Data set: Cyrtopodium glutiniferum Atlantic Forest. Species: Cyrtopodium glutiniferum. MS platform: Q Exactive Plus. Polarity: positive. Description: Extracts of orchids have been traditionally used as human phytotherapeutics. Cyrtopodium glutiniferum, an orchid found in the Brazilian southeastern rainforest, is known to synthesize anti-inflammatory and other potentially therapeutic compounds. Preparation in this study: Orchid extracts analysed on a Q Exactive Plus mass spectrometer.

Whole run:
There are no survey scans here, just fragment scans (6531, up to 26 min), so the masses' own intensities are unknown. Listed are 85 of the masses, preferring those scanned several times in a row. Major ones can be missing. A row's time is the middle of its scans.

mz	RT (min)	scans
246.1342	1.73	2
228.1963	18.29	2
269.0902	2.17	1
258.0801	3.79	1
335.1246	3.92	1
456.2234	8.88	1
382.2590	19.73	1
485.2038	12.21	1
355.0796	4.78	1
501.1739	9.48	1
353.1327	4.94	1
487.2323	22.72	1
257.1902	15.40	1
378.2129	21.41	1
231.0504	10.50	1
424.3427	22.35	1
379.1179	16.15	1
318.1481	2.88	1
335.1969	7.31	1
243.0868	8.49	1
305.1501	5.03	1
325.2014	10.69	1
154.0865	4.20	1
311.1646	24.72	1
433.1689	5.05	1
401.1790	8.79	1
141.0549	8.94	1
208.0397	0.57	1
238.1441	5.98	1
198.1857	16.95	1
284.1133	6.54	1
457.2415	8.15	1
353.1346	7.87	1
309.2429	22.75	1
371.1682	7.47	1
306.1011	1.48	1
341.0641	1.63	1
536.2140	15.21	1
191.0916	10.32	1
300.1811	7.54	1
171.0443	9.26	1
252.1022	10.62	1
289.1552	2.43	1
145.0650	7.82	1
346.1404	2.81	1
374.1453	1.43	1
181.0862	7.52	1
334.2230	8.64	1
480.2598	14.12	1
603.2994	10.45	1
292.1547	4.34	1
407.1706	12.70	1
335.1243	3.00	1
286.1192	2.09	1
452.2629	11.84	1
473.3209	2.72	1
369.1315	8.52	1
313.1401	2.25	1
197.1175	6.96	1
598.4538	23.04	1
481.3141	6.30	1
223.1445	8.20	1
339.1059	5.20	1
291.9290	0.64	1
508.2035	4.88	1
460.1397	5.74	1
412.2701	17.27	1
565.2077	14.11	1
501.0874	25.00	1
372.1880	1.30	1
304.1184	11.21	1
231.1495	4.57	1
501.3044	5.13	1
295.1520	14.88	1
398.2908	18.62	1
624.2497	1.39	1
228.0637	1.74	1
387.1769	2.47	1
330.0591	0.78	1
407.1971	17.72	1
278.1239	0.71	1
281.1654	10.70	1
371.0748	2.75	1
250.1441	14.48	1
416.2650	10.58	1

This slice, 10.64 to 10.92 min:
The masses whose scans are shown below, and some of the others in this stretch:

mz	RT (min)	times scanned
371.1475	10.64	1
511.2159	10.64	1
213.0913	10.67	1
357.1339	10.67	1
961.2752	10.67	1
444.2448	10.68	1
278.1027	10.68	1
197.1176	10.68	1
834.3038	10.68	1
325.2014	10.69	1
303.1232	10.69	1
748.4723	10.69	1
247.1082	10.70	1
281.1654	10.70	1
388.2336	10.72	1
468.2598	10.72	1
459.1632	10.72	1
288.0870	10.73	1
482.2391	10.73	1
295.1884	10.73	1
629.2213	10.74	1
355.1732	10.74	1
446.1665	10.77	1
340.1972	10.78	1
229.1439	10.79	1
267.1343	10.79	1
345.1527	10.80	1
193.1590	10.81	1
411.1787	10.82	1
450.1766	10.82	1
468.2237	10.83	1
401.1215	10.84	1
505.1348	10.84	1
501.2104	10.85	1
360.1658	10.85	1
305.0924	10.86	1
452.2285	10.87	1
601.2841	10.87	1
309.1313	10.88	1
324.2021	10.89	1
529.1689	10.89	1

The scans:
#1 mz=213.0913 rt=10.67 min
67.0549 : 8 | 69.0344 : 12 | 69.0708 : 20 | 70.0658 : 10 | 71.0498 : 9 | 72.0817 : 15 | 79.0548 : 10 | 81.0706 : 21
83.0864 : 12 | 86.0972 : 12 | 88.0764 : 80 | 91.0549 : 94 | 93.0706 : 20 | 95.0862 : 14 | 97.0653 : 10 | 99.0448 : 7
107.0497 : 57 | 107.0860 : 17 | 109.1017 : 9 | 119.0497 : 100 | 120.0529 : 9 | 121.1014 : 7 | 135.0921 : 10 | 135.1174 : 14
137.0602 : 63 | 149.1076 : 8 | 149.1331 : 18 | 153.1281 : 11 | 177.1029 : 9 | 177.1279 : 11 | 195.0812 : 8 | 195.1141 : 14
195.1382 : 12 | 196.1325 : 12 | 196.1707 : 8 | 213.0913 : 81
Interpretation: The ion at 107.0497 would be the monomer if this is a proton-bound dimer. Low-mass fragments fit 149.1076 C9H13N2+, 135.1174 C10H15+, 135.0921 C8H11N2+, 107.0860 C8H11+, 107.0497 C7H7O+, 99.0448 C5H7O2+, 93.0706 C7H9+, 91.0549 C7H7+, 88.0764 C4H10NO+, 86.0972 C5H12N+, 83.0864 C6H11+, 81.0706 C6H9+, 79.0548 C6H7+, 70.0658 C4H8N+, 67.0549 C5H7+. Often a marker: 91.0549 (benzyl or tropylium); isomers are possible.

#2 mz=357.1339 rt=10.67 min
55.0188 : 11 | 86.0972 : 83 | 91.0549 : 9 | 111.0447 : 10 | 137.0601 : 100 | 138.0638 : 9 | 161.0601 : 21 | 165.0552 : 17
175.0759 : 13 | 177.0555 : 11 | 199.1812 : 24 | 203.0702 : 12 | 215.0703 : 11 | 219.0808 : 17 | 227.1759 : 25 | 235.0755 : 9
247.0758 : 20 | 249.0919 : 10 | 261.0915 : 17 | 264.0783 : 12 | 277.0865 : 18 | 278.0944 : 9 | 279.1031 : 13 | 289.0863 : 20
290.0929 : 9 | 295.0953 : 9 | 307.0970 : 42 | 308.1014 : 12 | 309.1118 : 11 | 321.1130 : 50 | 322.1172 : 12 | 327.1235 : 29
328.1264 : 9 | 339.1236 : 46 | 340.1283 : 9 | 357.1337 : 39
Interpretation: Candidate ion formulas, none certain: C12H25N2O8S+, score 0.24. Neutral losses: H2O to 339.1236, CH2O to 327.1235, 2 H2O to 321.1130. Low-mass fragments fit 111.0447 C6H7O2+, 91.0549 C7H7+, 86.0972 C5H12N+. Often a marker: 86.0972 (leucine or isoleucine immonium); isomers are possible.

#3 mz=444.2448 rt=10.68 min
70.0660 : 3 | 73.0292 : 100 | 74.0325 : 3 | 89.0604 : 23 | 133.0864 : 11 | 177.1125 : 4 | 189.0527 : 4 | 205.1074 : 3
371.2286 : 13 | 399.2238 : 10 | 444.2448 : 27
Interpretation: C18H38NO11+; most likely C18H34O11 as [M+NH4]+. No structure assigned. Likely class: Carboxylic acids and derivatives.
Possible structures for C18H34O11 [M+NH4]+ (probability):
  O=C(O)CCOCCOCCOCCOCCOCCOCCOCCC(=O)O 0.15
  O=COCCOCCOCCOCCOCCOCCOCCOCCOC=O (in silico) 0.14
  other 0.71
Annotated peaks:
  444.2448 = C18H38NO11+ (precursor)
  399.2238 = C17H35O10+ (loss of CH3NO)
  371.2286 = C16H35O9+ (loss of C2H3NO2)
  177.1125 = C8H17O4+
  133.0864 = C6H13O3+
  89.0604 = C4H9O2+
  73.0292 = C3H5O2+

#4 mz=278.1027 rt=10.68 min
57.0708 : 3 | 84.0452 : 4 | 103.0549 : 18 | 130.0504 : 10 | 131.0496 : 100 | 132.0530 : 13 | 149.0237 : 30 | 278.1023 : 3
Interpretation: Ion formula C14H16NO5+; adduct and structure open.
Annotated peaks:
  278.1023 = C14H16NO5+ (precursor)
  149.0237 = C8H5O3+ (loss of C6H11NO2)
  131.0496 = C9H7O+ (loss of C5H9NO4)
  130.0504 = C5H8NO3+ (loss of C9H8O2)
  103.0549 = C8H7+ (loss of C6H9NO5)
  84.0452 = C4H6NO+ (loss of C10H10O4)

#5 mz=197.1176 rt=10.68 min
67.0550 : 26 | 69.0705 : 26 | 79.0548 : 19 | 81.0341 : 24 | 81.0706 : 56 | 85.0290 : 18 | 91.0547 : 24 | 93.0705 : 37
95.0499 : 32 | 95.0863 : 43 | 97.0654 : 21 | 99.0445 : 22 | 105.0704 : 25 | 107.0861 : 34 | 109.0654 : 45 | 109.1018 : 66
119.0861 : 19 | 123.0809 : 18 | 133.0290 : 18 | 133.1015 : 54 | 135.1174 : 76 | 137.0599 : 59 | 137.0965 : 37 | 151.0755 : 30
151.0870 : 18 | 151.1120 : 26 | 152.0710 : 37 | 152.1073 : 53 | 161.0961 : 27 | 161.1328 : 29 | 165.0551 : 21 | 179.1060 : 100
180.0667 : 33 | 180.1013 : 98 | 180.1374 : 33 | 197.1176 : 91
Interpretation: C11H17O3+; most likely C11H16O3 as [M+H]+. No structure assigned.
Possible structures for C11H16O3 [M+H]+ (probability):
  Loliolide, CC1(C)CC(O)CC2(C)OC(=O)C=C12 0.34
  other 0.66
Annotated peaks:
  197.1176 = C11H17O3+ (precursor)
  161.0961 = C11H13O+ (loss of 2 H2O)
  151.1120 = C10H15O+ (loss of CH2O2)
  151.0755 = C9H11O2+ (loss of C2H6O)
  137.0965 = C9H13O+ (loss of C2H4O2)
  137.0599 = C8H9O2+ (loss of C3H8O)
  135.1174 = C10H15+ (loss of CH2O3)
  133.1015 = C10H13+ (loss of CH2O2 + H2O)
  123.0809 = C8H11O+ (loss of C3H6O2)
  119.0861 = C9H11+ (loss of C2H6O3)
  109.1018 = C8H13+ (loss of C3H4O3)
  109.0654 = C7H9O+ (loss of C4H8O2)
  107.0861 = C8H11+ (loss of C3H6O3)
  105.0704 = C8H9+ (loss of C3H8O3)
  99.0445 = C5H7O2+ (loss of C6H10O)
  97.0654 = C6H9O+ (loss of C5H8O2)
  95.0863 = C7H11+ (loss of C4H6O3)
  95.0499 = C6H7O+ (loss of C5H10O2)
  93.0705 = C7H9+ (loss of C4H8O3)
  91.0547 = C7H7+ (loss of C4H10O3)
  85.0290 = C4H5O2+ (loss of C7H12O)
  81.0706 = C6H9+ (loss of C5H8O3)
  81.0341 = C5H5O+ (loss of C6H12O2)
  79.0548 = C6H7+ (loss of C5H10O3)
  69.0705 = C5H9+ (loss of C6H8O3)
  67.0550 = C5H7+ (loss of C6H10O3)

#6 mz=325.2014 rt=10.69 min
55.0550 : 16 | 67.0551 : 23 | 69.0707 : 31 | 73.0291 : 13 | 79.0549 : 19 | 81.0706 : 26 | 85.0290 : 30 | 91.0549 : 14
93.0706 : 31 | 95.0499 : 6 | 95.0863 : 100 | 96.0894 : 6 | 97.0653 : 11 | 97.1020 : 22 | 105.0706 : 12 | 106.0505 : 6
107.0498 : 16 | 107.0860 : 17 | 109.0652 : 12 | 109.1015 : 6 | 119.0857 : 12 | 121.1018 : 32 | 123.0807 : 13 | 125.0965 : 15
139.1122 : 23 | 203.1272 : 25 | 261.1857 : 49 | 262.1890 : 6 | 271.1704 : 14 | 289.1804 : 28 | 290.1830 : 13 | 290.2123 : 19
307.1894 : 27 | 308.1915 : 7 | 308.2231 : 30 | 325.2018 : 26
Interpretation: Ion formula C18H29O5+; adduct and structure open.
Annotated peaks:
  325.2018 = C18H29O5+ (precursor)
  289.1804 = C18H25O3+ (loss of 2 H2O)
  271.1704 = C18H23O2+ (loss of 3 H2O)
  261.1857 = C17H25O2+ (loss of CH2O2 + H2O)
  139.1122 = C9H15O+ (loss of C9H14O4)
  125.0965 = C8H13O+
  123.0807 = C8H11O+
  121.1018 = C9H13+
  119.0857 = C9H11+
  109.1015 = C8H13+
  109.0652 = C7H9O+
  107.0860 = C8H11+
  107.0498 = C7H7O+
  105.0706 = C8H9+
  97.1020 = C7H13+
  97.0653 = C6H9O+
  95.0863 = C7H11+
  95.0499 = C6H7O+
  93.0706 = C7H9+
  91.0549 = C7H7+
  85.0290 = C4H5O2+
  81.0706 = C6H9+
  79.0549 = C6H7+
  73.0291 = C3H5O2+
  69.0707 = C5H9+
  67.0551 = C5H7+
  55.0550 = C4H7+

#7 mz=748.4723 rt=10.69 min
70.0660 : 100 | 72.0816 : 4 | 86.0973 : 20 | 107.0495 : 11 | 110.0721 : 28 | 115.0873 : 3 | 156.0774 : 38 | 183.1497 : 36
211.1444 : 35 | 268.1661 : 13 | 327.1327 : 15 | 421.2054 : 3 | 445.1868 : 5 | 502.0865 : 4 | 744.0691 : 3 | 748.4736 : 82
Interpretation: Low-mass fragments fit 156.0774 C6H10N3O2+, 110.0721 C5H8N3+, 107.0495 C7H7O+. Often a marker: 110.0721 (histidine immonium); isomers are possible.

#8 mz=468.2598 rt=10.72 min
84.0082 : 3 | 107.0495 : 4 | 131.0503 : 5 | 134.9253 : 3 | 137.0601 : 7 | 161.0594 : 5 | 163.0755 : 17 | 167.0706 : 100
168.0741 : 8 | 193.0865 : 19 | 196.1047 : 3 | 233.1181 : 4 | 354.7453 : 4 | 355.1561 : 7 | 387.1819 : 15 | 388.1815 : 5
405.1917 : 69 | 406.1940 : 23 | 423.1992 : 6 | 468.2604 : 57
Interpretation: C24H38NO8+; most likely C24H34O8 as [M+NH4]+. No structure assigned.
Possible structures for C24H34O8 [M+NH4]+ (probability):
  COCC(Cc1cc(OC)c(O)c(OC)c1)C(COC)Cc1cc(OC)c(O)c(OC)c1 (in silico) 0.15
  other 0.85
Annotated peaks:
  468.2604 = C24H38NO8+ (precursor)
  405.1917 = C22H29O7+
  387.1819 = C22H27O6+
  355.1561 = C21H23O5+
  193.0865 = C11H13O3+
  167.0706 = C9H11O3+
  163.0755 = C10H11O2+
  137.0601 = C8H9O2+
  131.0503 = C9H7O+

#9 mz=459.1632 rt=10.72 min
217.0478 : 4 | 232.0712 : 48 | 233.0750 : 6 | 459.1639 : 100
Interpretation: C22H28NaO9+; most likely C22H28O9 as [M+Na]+. No structure assigned.
Possible structures for C22H28O9 [M+Na]+ (probability):
  COc1cc(C(O)C(CO)Oc2c(OC)cc(C=CCO)cc2OC)cc(OC)c1O 0.49
  other 0.51
Annotated peaks:
  459.1639 = C22H28NaO9+ (precursor)
  232.0712 = C11H13NaO4+•
  217.0478 = C10H10NaO4+

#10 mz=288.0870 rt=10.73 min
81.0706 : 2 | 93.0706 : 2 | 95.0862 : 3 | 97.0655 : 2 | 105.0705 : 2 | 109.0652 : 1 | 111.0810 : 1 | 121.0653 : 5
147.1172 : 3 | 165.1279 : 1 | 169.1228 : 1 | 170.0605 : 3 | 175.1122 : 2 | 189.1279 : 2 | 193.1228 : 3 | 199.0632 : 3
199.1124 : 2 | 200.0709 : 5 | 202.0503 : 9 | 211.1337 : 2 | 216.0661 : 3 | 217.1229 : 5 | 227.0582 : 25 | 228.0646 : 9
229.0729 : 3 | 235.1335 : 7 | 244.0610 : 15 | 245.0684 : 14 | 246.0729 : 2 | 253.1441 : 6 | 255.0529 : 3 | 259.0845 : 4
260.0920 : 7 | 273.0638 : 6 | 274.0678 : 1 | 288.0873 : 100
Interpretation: C15H14NO5+; most likely C15H13NO5 as [M+H]+. No structure assigned.
Annotated peaks:
  288.0873 = C15H14NO5+ (precursor)
  273.0638 = C14H11NO5+•
  259.0845 = C14H13NO4+•
  255.0529 = C14H9NO4+•
  244.0610 = C13H10NO4+ (loss of C2H4O)
  227.0582 = C13H9NO3+•
  216.0661 = C12H10NO3+ (loss of C3H4O2)
  202.0503 = C11H8NO3+ (loss of C4H6O2)
  200.0709 = C12H10NO2+ (loss of C3H4O3)
  199.0632 = C12H9NO2+•
  170.0605 = C11H8NO+ (loss of C4H6O4)
  121.0653 = C8H9O+ (loss of C7H5NO4)
  109.0652 = C7H9O+ (loss of C8H5NO4)
  105.0705 = C8H9+ (loss of C7H5NO5)
  97.0655 = C6H9O+ (loss of C9H5NO4)
  93.0706 = C7H9+ (loss of C8H5NO5)
  81.0706 = C6H9+

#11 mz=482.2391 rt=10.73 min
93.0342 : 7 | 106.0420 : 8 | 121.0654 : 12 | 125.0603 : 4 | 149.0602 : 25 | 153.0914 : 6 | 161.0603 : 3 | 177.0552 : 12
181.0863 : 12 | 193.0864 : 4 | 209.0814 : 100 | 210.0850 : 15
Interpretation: C24H36NO9+; most likely C24H32O9 as [M+NH4]+. No structure assigned.
Annotated peaks:
  209.0814 = C11H13O4+
  181.0863 = C10H13O3+
  177.0552 = C10H9O3+
  153.0914 = C9H13O2+
  149.0602 = C9H9O2+
  121.0654 = C8H9O+
  93.0342 = C6H5O+

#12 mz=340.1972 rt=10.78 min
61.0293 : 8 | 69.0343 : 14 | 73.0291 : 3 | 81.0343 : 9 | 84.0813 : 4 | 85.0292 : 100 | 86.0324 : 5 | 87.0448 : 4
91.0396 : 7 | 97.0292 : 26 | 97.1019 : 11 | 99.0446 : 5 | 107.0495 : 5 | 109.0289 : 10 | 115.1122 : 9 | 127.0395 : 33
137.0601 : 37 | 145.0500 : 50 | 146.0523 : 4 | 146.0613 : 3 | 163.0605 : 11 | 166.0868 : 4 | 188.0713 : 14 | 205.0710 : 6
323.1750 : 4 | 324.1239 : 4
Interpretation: C14H30NO8+; most likely C14H26O8 as [M+NH4]+. No structure assigned. Likely class: Fatty Acyls.
Possible structures for C14H26O8 [M+NH4]+ (probability):
  CCCCCCC(OC1OC(CO)C(O)C(O)C1O)C(=O)O (in silico) 0.13
  other 0.87
Annotated peaks:
  166.0868 = C9H12NO2+
  163.0605 = C6H11O5+ (loss of C8H19NO3)
  145.0500 = C6H9O4+
  137.0601 = C8H9O2+
  127.0395 = C6H7O3+
  115.1122 = C7H15O+
  109.0289 = C6H5O2+
  107.0495 = C7H7O+
  99.0446 = C5H7O2+
  97.1019 = C7H13+
  97.0292 = C5H5O2+
  91.0396 = C3H7O3+
  85.0292 = C4H5O2+
  81.0343 = C5H5O+
  69.0343 = C4H5O+
  61.0293 = C2H5O2+

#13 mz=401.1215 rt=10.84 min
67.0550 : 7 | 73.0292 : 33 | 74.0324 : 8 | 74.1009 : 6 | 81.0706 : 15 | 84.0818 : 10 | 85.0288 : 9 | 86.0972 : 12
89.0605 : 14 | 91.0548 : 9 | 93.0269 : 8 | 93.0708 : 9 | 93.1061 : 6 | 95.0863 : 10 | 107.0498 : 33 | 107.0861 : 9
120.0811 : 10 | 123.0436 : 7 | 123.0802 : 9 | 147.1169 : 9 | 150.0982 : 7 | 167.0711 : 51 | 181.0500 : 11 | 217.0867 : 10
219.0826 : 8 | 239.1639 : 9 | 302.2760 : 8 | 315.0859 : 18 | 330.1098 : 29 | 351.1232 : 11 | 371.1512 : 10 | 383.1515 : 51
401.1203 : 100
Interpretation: Low-mass fragments fit 167.0711 C9H11O3+, 120.0811 C8H10N+, 107.0861 C8H11+, 107.0498 C7H7O+, 95.0863 C7H11+, 93.0708 C7H9+, 91.0548 C7H7+, 89.0605 C4H9O2+, 86.0972 C5H12N+, 85.0288 C4H5O2+, 81.0706 C6H9+, 73.0292 C3H5O2+, 67.0550 C5H7+. Often a marker: 120.0811 (phenylalanine immonium), 91.0548 (benzyl or tropylium), 89.0605 (polyethylene glycol unit); isomers are possible.

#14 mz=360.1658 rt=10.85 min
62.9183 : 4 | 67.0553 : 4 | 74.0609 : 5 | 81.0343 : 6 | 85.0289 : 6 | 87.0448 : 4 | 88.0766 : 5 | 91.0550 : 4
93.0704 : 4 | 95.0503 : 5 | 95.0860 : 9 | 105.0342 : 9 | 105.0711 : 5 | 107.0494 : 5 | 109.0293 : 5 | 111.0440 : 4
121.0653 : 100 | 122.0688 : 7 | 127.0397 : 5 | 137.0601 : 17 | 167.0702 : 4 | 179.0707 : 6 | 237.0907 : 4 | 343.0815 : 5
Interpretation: Tentative composition C16H26NO8+.
Annotated peaks:
  179.0707 = C10H11O3+ (loss of C6H15NO5)
  167.0702 = C9H11O3+ (loss of C7H15NO5)
  137.0601 = C8H9O2+
  127.0397 = C6H7O3+
  121.0653 = C8H9O+
  111.0440 = C6H7O2+
  109.0293 = C6H5O2+
  107.0494 = C7H7O+
  105.0711 = C8H9+
  105.0342 = C7H5O+
  95.0860 = C7H11+
  95.0503 = C6H7O+
  93.0704 = C7H9+
  91.0550 = C7H7+
  88.0766 = C4H10NO+
  87.0448 = C4H7O2+
  85.0289 = C4H5O2+
  81.0343 = C5H5O+
  74.0609 = C3H8NO+
  67.0553 = C5H7+

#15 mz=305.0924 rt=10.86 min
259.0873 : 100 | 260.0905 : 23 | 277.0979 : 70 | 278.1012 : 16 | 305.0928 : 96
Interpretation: Ion formula C18H13N2O3+; adduct and structure open.
Annotated peaks:
  305.0928 = C18H13N2O3+ (precursor)
  277.0979 = C17H13N2O2+ (loss of CO)
  259.0873 = C17H11N2O+ (loss of CH2O2)

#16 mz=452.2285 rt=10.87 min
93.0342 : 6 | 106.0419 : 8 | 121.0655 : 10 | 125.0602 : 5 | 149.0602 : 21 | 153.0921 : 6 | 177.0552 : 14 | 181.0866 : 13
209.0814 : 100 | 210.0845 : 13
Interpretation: C23H34NO8+; most likely C23H30O8 as [M+NH4]+. No structure assigned.
Possible structures for C23H30O8 [M+NH4]+ (probability):
  Myristicanol A, COc1cc(C(O)C(C)Oc2c(OC)cc(C=CCO)cc2OC)cc(OC)c1OC 0.15
  COc1cc(C(OC)C(C)Oc2c(OC)cc(C=CCO)cc2OC)cc(OC)c1O (in silico) 0.08
  other 0.77
Annotated peaks:
  209.0814 = C11H13O4+
  181.0866 = C10H13O3+
  177.0552 = C10H9O3+
  153.0921 = C9H13O2+
  149.0602 = C9H9O2+
  125.0602 = C7H9O2+
  121.0655 = C8H9O+
  93.0342 = C6H5O+

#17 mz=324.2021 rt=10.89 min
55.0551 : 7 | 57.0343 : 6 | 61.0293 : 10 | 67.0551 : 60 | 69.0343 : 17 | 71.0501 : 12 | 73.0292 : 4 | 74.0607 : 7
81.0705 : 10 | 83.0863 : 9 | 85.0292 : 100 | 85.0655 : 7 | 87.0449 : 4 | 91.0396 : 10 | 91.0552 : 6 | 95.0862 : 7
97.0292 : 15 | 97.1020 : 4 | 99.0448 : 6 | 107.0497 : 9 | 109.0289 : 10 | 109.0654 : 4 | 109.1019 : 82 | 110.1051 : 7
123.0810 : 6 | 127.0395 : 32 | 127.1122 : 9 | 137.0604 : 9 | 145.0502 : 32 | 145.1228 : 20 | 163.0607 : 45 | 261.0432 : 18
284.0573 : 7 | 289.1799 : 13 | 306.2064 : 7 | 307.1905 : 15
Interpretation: C14H30NO7+; most likely C14H26O7 as [M+NH4]+. No structure assigned.
Annotated peaks:
  163.0607 = C6H11O5+ (loss of C8H19NO2)
  145.1228 = C8H17O2+ (loss of C6H13NO5)
  145.0502 = C6H9O4+
  137.0604 = C8H9O2+
  127.1122 = C8H15O+ (loss of C6H15NO6)
  127.0395 = C6H7O3+
  123.0810 = C8H11O+
  109.1019 = C8H13+
  109.0289 = C6H5O2+
  107.0497 = C7H7O+
  99.0448 = C5H7O2+
  97.0292 = C5H5O2+
  95.0862 = C7H11+
  91.0552 = C7H7+
  91.0396 = C3H7O3+
  85.0655 = C5H9O+
  85.0292 = C4H5O2+
  83.0863 = C6H11+
  81.0705 = C6H9+
  71.0501 = C4H7O+
  69.0343 = C4H5O+
  67.0551 = C5H7+
  61.0293 = C2H5O2+
  57.0343 = C3H5O+
  55.0551 = C4H7+

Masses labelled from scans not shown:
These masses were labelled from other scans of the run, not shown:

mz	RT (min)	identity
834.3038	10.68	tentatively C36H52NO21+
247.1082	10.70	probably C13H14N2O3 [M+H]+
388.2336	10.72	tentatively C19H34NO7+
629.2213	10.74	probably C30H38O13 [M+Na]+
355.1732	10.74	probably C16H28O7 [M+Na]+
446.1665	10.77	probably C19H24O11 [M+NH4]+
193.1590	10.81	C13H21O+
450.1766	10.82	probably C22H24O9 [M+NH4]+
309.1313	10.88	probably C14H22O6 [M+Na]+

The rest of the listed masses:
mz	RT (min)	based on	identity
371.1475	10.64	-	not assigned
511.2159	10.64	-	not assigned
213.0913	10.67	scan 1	not assigned
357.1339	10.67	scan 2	not assigned
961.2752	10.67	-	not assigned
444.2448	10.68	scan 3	probably C18H34O11 [M+NH4]+
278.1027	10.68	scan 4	C14H16NO5+
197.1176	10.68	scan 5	probably C11H16O3 [M+H]+
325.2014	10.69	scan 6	C18H29O5+
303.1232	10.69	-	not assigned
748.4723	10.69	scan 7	not assigned
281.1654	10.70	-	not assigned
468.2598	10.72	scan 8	probably C24H34O8 [M+NH4]+
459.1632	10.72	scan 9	probably C22H28O9 [M+Na]+
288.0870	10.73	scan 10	probably C15H13NO5 [M+H]+
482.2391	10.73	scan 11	probably C24H32O9 [M+NH4]+
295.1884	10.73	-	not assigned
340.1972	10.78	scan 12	probably C14H26O8 [M+NH4]+
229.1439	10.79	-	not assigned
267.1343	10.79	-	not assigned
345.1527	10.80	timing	probably [M+Na]+ of the molecule that gives 340.1972 (C14H26O8)
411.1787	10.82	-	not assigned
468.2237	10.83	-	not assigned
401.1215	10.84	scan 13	not assigned
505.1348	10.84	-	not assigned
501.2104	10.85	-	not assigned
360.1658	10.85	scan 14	tentatively C16H26NO8+
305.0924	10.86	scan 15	C18H13N2O3+
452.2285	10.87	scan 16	probably C23H30O8 [M+NH4]+
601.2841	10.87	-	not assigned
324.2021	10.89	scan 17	probably C14H26O7 [M+NH4]+
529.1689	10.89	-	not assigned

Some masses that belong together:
- At 10.78 min, 2 masses probably come from one molecule, C14H26O8: 340.1972 [M+NH4]+ and 345.1527 [M+Na]+.